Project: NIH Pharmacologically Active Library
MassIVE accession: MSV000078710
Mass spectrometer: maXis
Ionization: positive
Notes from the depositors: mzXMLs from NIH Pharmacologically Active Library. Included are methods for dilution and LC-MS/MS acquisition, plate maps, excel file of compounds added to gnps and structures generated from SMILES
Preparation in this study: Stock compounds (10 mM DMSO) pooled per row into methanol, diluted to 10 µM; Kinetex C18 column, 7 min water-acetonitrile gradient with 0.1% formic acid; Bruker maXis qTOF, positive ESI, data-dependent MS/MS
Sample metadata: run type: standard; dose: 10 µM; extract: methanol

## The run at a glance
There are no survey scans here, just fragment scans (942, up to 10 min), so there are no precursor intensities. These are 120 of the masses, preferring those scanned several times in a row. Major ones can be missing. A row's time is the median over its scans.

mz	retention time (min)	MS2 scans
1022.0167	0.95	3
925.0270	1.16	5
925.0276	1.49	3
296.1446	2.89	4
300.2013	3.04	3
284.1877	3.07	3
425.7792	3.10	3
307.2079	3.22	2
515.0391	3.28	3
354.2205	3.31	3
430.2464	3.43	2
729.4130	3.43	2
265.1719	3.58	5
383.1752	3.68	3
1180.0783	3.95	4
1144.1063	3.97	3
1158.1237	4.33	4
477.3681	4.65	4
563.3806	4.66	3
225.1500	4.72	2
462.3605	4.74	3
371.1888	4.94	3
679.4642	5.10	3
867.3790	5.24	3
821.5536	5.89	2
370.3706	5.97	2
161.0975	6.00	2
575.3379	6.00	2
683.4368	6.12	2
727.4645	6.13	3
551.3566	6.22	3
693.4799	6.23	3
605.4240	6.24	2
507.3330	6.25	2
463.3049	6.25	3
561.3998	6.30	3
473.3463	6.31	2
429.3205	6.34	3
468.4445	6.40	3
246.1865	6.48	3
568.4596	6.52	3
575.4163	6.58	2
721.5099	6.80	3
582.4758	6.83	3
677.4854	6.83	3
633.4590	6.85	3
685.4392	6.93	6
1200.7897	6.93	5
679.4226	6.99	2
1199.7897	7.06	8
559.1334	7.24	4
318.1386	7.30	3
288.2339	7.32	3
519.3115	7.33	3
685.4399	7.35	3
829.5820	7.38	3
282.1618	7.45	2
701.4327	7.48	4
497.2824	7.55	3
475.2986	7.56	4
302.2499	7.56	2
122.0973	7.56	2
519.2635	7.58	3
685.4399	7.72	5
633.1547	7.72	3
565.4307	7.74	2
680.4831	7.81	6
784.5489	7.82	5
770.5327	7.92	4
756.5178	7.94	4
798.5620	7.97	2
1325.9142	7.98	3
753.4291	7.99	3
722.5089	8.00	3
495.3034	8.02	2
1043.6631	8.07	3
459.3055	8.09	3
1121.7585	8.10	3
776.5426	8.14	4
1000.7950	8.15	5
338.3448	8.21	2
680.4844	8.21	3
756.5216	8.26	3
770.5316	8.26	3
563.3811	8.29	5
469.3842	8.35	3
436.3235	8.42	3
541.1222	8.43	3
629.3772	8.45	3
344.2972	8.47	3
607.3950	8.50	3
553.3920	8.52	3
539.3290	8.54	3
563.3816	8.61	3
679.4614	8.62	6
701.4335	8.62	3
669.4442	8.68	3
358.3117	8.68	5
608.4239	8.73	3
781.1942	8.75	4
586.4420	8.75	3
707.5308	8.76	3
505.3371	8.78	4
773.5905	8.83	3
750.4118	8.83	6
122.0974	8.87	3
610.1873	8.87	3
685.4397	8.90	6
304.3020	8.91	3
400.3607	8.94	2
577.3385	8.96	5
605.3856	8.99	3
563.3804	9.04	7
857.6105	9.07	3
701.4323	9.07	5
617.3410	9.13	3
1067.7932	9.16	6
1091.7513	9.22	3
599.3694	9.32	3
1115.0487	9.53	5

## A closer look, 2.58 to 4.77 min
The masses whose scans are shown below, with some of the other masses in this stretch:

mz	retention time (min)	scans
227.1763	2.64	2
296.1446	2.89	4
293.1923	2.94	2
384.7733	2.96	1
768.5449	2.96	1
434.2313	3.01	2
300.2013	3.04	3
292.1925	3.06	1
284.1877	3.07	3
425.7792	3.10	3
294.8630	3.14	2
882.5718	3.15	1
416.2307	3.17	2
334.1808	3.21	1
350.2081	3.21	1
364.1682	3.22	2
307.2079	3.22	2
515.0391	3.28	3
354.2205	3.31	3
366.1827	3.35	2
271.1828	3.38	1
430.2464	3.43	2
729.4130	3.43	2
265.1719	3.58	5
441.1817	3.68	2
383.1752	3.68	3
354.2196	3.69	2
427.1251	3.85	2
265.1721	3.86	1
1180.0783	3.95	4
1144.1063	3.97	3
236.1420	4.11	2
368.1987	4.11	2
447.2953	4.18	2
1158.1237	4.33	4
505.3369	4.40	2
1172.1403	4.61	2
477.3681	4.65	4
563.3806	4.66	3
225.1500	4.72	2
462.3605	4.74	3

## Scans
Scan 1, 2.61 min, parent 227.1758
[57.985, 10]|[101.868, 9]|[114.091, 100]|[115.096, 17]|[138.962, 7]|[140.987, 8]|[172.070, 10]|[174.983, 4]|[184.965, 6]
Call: Ion formula probably C12H23N2O2+. (p = 0.51).
Assigned peaks: 114.091: C6H12NO+

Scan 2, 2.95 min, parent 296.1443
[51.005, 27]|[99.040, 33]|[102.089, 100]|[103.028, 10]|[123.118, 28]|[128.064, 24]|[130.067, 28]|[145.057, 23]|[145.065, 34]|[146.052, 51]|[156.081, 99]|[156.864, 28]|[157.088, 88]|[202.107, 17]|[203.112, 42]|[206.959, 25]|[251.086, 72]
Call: Ion formula probably C14H22N3O2S+. (p = 0.88).
Assigned peaks: 102.089: C5H12NO+; 123.118: C9H15+; 130.067: C6H12NS+; 145.065: C10H9O+; 156.081: C11H10N+; 251.086: C12H15N2O2S+ (loss of C2H7N)

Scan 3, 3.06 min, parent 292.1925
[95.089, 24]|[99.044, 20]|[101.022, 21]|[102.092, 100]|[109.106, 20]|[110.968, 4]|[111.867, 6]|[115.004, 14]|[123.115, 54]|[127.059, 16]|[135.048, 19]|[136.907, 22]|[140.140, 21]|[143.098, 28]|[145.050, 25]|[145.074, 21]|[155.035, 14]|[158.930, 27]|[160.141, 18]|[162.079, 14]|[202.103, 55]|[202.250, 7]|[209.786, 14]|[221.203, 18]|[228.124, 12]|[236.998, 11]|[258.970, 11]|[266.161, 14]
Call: Ion formula probably C17H26NO3+. This scan alone may not settle the call. Some main peaks are unassigned, so the spectrum may be mixed.

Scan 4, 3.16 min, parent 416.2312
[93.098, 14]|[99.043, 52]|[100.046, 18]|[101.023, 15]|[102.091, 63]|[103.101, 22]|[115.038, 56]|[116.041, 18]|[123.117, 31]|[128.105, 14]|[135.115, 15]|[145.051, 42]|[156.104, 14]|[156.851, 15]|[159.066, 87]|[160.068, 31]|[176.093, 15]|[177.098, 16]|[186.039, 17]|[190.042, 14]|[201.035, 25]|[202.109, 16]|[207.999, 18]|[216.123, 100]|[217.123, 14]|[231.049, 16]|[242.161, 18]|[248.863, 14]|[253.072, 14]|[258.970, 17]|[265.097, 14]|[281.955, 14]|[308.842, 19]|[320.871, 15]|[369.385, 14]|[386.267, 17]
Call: Ion C20H34NO8+, likely [M+H]+ of C20H33NO8; structure open. This scan alone may not settle the call. (p = 0.89).
Candidates for C20H33NO8 [M+H]+, with the chance of each: 0.14 COC(=O)CCC(=O)OCCN1C(C)(C)CC(OC(=O)CCC(=O)O)CC1(C)C (in silico); 0.86 none of these
Assigned peaks: 99.043: C5H7O2+; 101.023: C4H5O3+; 102.091: C5H12NO+; 115.038: C5H7O3+; 123.117: C9H15+; 128.105: C7H14NO+; 135.115: C10H15+; 159.066: C7H11O4+; 176.093: C7H14NO4+; 186.039: C7H8NO5+; 202.109: C9H16NO4+; 216.123: C10H18NO4+; 217.123: C14H17O2+; 231.049: C9H11O7+

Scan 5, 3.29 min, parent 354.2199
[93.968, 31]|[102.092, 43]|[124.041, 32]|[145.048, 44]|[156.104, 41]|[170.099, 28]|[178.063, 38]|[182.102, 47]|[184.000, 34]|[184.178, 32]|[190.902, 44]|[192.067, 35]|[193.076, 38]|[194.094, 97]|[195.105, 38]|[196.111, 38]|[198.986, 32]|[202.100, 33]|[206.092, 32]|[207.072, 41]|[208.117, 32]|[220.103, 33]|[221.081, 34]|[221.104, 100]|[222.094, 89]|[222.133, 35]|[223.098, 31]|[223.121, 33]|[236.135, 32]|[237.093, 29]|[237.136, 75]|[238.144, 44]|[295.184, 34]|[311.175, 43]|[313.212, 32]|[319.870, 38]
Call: Tentatively methysergide, CCC(CO)NC(=O)C1C=C2c3cccc4c3c(cn4C)CC2N(C)C1 (C21H27N3O2, [M+H]+). (p = 0.58). Class: Ergoline and derivatives.
Candidates for C21H27N3O2 [M+H]+, with the chance of each: 0.58 methysergide, CCC(CO)NC(=O)C1C=C2c3cccc4c3c(cn4C)CC2N(C)C1; 0.12 CN1CC(C(=O)NCCCCO)C=C2c3cccc4c3c(cn4C)CC21; 0.06 CCC(CO)NC(=O)C1C=C2c3cccc4[nH]c(C)c(c34)CC2N(C)C1; 0.04 CCC(CO)C(=O)NC1C=C2c3cccc4c3c(cn4C)CC2N(C)C1; 0.20 none of these
Assigned peaks: 102.092: C5H12NO+; 178.063: C13H8N+; 184.178: C10H22N3+; 193.076: C13H9N2+; 194.094: C14H12N+; 196.111: C14H14N+; 206.092: C10H12N3O2+; 221.104: C15H13N2+; 223.121: C15H15N2+; 237.093: C16H13O2+; 237.136: C16H17N2+; 311.175: C19H23N2O2+ (loss of C2H5N)

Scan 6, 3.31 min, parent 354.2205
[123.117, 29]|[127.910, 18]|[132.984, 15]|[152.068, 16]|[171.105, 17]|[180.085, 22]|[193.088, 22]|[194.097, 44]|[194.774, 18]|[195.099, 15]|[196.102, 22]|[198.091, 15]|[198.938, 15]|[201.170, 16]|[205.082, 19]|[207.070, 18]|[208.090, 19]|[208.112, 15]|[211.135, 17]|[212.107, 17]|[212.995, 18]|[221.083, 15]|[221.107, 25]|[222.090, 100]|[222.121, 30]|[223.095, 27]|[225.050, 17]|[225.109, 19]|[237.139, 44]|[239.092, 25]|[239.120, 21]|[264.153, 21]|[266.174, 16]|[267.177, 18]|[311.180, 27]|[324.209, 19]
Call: Tentatively methysergide, CCC(CO)NC(=O)C1C=C2c3cccc4c3c(cn4C)CC2N(C)C1 (C21H27N3O2, [M+H]+). (p = 0.58).
Candidates for C21H27N3O2 [M+H]+, with the chance of each: 0.58 methysergide, CCC(CO)NC(=O)C1C=C2c3cccc4c3c(cn4C)CC2N(C)C1; 0.08 CN1CC(C(=O)NCCCCO)C=C2c3cccc4c3c(cn4C)CC21; 0.05 CCC(CO)NC(=O)C1C=C2c3cccc4[nH]c(C)c(c34)CC2N(C)C1; 0.29 none of these
Assigned peaks: 123.117: C9H15+; 194.097: C14H12N+; 198.091: C13H12NO+; 208.112: C15H14N+; 212.107: C14H14NO+; 221.107: C15H13N2+; 222.090: C15H12NO+; 222.121: C11H16N3O2+; 237.139: C16H17N2+; 239.120: C15H15N2O+; 324.209: C20H26N3O+ (loss of CH2O)

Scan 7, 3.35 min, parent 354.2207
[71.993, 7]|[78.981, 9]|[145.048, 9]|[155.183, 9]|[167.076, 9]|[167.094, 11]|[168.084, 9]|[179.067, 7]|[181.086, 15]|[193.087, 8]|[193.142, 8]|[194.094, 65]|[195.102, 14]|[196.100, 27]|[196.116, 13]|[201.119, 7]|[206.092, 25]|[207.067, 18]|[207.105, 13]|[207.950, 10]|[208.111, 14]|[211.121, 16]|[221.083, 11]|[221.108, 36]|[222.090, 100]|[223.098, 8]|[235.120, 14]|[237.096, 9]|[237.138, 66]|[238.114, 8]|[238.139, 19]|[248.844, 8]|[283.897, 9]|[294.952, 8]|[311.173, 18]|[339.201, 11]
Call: Likely methysergide, CCC(CO)NC(=O)C1C=C2c3cccc4c3c(cn4C)CC2N(C)C1 (C21H27N3O2, [M+H]+). (p = 0.78).
Candidates for C21H27N3O2 [M+H]+, with the chance of each: 0.78 methysergide, CCC(CO)NC(=O)C1C=C2c3cccc4c3c(cn4C)CC2N(C)C1; 0.04 CN1CC(C(=O)NCCCCO)C=C2c3cccc4c3c(cn4C)CC21; 0.03 CCC(CO)C(=O)NC1C=C2c3cccc4[nH]c(C)c(c34)CC2N(C)C1; 0.15 none of these
Assigned peaks: 206.092: C10H12N3O2+; 208.111: C15H14N+; 211.121: C14H15N2+; 221.108: C15H13N2+; 222.090: C15H12NO+; 235.120: C16H15N2+; 237.138: C16H17N2+ (*C1C=C2c3cccc4c3c(cn4C)CC2N(C)C1); 311.173: C19H23N2O2+ (loss of C2H5N)

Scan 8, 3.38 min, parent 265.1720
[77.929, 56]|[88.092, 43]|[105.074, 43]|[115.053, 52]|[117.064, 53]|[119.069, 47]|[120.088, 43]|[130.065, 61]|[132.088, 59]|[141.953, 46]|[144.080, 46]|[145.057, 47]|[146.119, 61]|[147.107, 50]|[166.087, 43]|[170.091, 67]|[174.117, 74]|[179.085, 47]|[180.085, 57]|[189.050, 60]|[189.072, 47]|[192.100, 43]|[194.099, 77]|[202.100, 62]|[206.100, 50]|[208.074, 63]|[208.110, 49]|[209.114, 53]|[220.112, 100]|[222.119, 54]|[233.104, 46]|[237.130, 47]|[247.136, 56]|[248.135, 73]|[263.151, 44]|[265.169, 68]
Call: Tentatively mianserin, CN1CCN2c3ccccc3Cc3ccccc3C2C1 (C18H20N2, [M+H]+). Some main peaks are unassigned, so the spectrum may be mixed.

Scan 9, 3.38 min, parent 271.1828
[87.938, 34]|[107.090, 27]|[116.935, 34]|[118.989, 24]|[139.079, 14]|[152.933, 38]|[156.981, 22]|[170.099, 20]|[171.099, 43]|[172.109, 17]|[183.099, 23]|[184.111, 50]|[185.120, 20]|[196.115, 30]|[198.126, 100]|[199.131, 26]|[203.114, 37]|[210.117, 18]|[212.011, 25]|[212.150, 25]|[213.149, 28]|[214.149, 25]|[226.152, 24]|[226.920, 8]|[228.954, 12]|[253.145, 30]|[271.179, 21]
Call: Ion formula probably C17H23N2O+. This scan alone may not settle the call. Some main peaks are unassigned, so the spectrum may be mixed.

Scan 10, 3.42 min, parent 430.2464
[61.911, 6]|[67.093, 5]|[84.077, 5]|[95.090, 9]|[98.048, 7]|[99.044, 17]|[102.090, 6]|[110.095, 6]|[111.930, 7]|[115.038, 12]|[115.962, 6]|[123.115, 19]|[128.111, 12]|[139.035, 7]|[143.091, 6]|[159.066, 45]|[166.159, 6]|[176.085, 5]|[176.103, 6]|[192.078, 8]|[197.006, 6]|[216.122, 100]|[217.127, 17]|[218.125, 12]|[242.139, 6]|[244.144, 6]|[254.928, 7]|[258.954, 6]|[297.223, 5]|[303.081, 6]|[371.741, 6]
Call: Likely COC(=O)CCC(=O)OCCN1C(C)(C)CC(OC(=O)CCC(=O)OC)CC1(C)C (C21H35NO8, [M+H]+). (p = 0.74).
Candidates for C21H35NO8 [M+H]+, with the chance of each: 0.74 COC(=O)CCC(=O)OCCN1C(C)(C)CC(OC(=O)CCC(=O)OC)CC1(C)C; 0.26 none of these
Assigned peaks: 99.044: C5H7O2+; 102.090: C5H12NO+; 110.095: C7H12N+; 115.038: C5H7O3+ (*C(=O)CCC(=O)OC); 123.115: C9H15+; 159.066: C7H11O4+ (*CCOC(=O)CCC(=O)OC); 166.159: C11H20N+; 197.006: C8H5O6+; 216.122: C10H18NO4+; 242.139: C12H20NO4+

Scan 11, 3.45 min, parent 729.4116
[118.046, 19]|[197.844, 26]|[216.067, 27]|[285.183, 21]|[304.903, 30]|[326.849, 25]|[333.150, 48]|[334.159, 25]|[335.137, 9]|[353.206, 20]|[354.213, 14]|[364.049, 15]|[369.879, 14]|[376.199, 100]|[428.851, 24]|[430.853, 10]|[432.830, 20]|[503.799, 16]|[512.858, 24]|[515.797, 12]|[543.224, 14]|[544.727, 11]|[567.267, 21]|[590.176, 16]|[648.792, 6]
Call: [2M+Na]+ of C21H27N3O2; a weak lead is methysergide, CCC(CO)NC(=O)C1C=C2c3cccc4c3c(cn4C)CC2N(C)C1 or something close to it. Another ion of the same compound would help confirm this. (p = 0.69).
Assigned peaks: 543.224: C33H32N2NaO4+

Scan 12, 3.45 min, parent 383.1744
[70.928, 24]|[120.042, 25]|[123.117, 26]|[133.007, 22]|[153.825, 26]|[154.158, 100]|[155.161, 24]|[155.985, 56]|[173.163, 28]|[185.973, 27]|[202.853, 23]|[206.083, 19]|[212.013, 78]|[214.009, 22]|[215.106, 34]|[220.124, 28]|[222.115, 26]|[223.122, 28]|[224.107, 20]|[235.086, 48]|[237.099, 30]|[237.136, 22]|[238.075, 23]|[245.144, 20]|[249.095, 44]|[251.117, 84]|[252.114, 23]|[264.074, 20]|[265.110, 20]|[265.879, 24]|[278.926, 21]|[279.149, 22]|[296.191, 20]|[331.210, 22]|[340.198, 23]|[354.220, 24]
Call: Likely CCCCN1CCC(COC(=O)c2cc(Cl)c(N)c3c2OCCO3)CC1 (C19H27ClN2O4, [M+H]+). (p = 0.83).
Candidates for C19H27ClN2O4 [M+H]+, with the chance of each: 0.83 CCCCN1CCC(COC(=O)c2cc(Cl)c(N)c3c2OCCO3)CC1; 0.17 none of these
Assigned peaks: 123.117: C9H15+; 154.158: C10H20N+ (*CC1CCN(CCCC)CC1); 155.985: C6H3ClNO2+; 173.163: C9H21N2O+; 215.106: C14H15O2+; 237.099: C9H18ClN2O3+; 245.144: C12H22ClN2O+; 252.114: C14H19ClNO+; 265.110: C14H18ClN2O+

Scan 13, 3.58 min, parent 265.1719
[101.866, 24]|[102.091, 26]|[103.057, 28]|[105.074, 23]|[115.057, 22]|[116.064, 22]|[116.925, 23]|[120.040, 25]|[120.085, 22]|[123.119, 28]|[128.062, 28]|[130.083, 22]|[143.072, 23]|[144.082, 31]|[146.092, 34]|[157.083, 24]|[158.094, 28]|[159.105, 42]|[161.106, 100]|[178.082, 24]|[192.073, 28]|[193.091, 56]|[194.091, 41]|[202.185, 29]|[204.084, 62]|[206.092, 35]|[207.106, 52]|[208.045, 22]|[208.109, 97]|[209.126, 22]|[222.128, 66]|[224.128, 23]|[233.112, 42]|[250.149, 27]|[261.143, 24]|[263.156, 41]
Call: Tentatively mianserin, CN1CCN2c3ccccc3Cc3ccccc3C2C1 (C18H20N2, [M+H]+). Some main peaks are unassigned, so the spectrum may be mixed.

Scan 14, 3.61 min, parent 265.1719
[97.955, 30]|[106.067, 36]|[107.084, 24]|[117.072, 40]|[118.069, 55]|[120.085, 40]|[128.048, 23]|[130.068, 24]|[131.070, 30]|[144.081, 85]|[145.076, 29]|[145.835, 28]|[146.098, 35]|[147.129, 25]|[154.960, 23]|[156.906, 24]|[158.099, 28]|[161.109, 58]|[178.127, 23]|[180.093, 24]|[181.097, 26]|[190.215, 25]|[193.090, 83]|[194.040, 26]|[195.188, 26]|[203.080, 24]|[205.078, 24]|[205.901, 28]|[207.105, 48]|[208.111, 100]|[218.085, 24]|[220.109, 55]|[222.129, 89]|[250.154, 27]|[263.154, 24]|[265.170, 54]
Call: Composition C18H21N2+; not identified further. Some main peaks are unassigned, so the spectrum may be mixed.

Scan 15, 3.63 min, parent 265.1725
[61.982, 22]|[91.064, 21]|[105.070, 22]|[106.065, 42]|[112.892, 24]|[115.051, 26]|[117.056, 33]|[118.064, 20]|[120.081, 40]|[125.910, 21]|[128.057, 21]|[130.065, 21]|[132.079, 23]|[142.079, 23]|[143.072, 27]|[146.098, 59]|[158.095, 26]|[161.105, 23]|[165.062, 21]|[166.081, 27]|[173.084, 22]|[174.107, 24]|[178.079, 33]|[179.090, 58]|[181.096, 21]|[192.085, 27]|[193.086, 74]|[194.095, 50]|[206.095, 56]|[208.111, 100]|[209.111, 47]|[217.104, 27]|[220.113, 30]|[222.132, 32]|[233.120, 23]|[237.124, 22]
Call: Ion formula probably C18H21N2+. Some main peaks are unassigned, so the spectrum may be mixed.

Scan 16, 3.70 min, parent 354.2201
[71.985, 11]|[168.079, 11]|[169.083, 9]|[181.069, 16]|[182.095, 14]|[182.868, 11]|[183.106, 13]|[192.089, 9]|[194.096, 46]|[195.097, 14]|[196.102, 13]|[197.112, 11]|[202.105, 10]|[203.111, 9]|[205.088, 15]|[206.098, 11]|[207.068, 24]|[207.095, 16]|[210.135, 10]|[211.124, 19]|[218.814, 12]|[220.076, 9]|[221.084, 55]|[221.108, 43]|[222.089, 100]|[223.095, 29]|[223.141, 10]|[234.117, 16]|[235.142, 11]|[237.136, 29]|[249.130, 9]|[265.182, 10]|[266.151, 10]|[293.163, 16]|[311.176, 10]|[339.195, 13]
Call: Tentatively methysergide, CCC(CO)NC(=O)C1C=C2c3cccc4c3c(cn4C)CC2N(C)C1 (C21H27N3O2, [M+H]+). (p = 0.58).
Candidates for C21H27N3O2 [M+H]+, with the chance of each: 0.58 methysergide, CCC(CO)NC(=O)C1C=C2c3cccc4c3c(cn4C)CC2N(C)C1; 0.14 CCC(CO)NC(=O)C1C=C2c3cccc4[nH]c(C)c(c34)CC2N(C)C1; 0.03 CN1CC(C(=O)NCCCCO)C=C2c3cccc4c3c(cn4C)CC21; 0.25 none of these
Assigned peaks: 168.079: C12H10N+; 182.095: C13H12N+; 194.096: C14H12N+; 211.124: C14H15N2+; 221.108: C15H13N2+; 222.089: C15H12NO+; 223.141: C12H19N2O2+; 235.142: C13H19N2O2+; 237.136: C16H17N2+; 266.151: C18H20NO+ (loss of C3H8N2O); 293.163: C19H21N2O+ (loss of C2H7NO); 311.176: C19H23N2O2+ (loss of C2H5N)

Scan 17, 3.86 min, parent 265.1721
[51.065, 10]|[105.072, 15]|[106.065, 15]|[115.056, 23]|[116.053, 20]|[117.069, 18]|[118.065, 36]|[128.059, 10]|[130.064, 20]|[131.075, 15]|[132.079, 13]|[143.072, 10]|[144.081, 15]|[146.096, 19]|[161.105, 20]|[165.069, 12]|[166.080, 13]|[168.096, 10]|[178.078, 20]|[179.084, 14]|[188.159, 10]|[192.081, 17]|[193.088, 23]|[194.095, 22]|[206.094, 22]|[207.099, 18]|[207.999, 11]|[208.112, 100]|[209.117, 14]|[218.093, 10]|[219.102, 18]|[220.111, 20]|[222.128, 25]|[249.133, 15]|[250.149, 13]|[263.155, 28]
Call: Likely mianserin, CN1CCN2c3ccccc3Cc3ccccc3C2C1 (C18H20N2, [M+H]+). (p = 0.88).
Candidates for C18H20N2 [M+H]+, with the chance of each: 0.88 mianserin, CN1CCN2c3ccccc3Cc3ccccc3C2C1; 0.04 CC1C2c3ccccc3Cc3ccccc3N2CN1C; 0.08 none of these
Assigned peaks: 106.065: C7H8N+; 117.069: C9H9+; 118.065: C8H8N+; 130.064: C9H8N+; 132.079: C9H10N+; 144.081: C10H10N+; 146.096: C10H12N+; 165.069: C13H9+; 179.084: C14H11+ (loss of C4H10N2); 192.081: C14H10N+ (loss of C4H11N); 194.095: C14H12N+ (loss of C4H9N); 206.094: C15H12N+ (loss of C3H9N); 208.112: C15H14N+ (loss of C3H7N); 220.111: C16H14N+ (loss of C2H7N); 222.128: C16H16N+ (loss of C2H5N)

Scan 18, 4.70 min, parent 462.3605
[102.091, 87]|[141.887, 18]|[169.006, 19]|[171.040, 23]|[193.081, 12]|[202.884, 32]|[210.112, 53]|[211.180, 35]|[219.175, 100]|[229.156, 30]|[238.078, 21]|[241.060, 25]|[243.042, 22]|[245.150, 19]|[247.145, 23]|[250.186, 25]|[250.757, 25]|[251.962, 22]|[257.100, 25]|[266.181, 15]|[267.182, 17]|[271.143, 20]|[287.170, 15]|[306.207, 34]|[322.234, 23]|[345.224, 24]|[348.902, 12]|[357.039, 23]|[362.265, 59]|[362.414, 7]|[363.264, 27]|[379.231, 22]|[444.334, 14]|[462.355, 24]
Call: Ion formula probably C28H48NO4+.

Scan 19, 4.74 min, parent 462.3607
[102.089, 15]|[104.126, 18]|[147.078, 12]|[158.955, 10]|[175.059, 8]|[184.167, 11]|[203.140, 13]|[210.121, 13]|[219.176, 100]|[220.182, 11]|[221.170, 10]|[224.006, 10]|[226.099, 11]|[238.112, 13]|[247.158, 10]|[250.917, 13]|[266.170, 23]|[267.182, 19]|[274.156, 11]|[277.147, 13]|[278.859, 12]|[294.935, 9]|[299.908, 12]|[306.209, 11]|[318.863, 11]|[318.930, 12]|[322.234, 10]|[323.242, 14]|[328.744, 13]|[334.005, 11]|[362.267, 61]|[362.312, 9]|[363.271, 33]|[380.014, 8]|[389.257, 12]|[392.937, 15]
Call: Ion formula probably C28H48NO4+. (p = 0.59).
Assigned peaks: 102.089: C5H12NO+; 184.167: C11H22NO+; 219.176: C15H23O+; 306.209: C18H28NO3+; 322.234: C19H32NO3+; 362.267: C22H36NO3+; 363.271: C26H35O+

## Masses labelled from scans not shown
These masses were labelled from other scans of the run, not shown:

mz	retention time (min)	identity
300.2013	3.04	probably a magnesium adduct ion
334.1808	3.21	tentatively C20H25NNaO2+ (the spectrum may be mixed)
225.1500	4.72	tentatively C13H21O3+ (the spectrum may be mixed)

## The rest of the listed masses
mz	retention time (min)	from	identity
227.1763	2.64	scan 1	tentatively C12H23N2O2+
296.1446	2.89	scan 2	tentatively C14H22N3O2S+
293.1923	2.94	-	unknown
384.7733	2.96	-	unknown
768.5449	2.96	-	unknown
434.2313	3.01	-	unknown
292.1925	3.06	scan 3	tentatively C17H26NO3+ (the spectrum may be mixed)
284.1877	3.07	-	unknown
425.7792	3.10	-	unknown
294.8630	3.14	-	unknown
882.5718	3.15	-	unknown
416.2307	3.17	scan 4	probably C20H33NO8 [M+H]+
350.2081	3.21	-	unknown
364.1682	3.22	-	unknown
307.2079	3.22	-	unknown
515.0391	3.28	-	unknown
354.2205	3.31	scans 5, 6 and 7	likely methysergide, C21H27N3O2 [M+H]+
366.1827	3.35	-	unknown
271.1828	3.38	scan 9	tentatively C17H23N2O+ (the spectrum may be mixed)
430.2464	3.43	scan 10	likely COC(=O)CCC(=O)OCCN1C(C)(C)CC(OC(=O)CCC(=O)OC)CC1(C)C, C21H35NO8 [M+H]+, usually a lab contaminant
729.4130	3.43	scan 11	tentatively methysergide or an isomer, C21H27N3O2 [2M+Na]+
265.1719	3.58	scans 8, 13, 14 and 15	tentatively mianserin, C18H20N2 [M+H]+ (the spectrum may be mixed)
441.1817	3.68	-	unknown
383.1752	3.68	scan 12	likely CCCCN1CCC(COC(=O)c2cc(Cl)c(N)c3c2OCCO3)CC1, C19H27ClN2O4 [M+H]+
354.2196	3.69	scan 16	tentatively methysergide, C21H27N3O2 [M+H]+
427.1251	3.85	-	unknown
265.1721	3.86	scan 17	likely mianserin, C18H20N2 [M+H]+
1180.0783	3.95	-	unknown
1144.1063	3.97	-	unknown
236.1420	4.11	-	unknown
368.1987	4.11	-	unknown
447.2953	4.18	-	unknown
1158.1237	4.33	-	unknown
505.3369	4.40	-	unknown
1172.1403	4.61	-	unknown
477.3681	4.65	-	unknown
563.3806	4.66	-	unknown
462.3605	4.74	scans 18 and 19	tentatively C28H48NO4+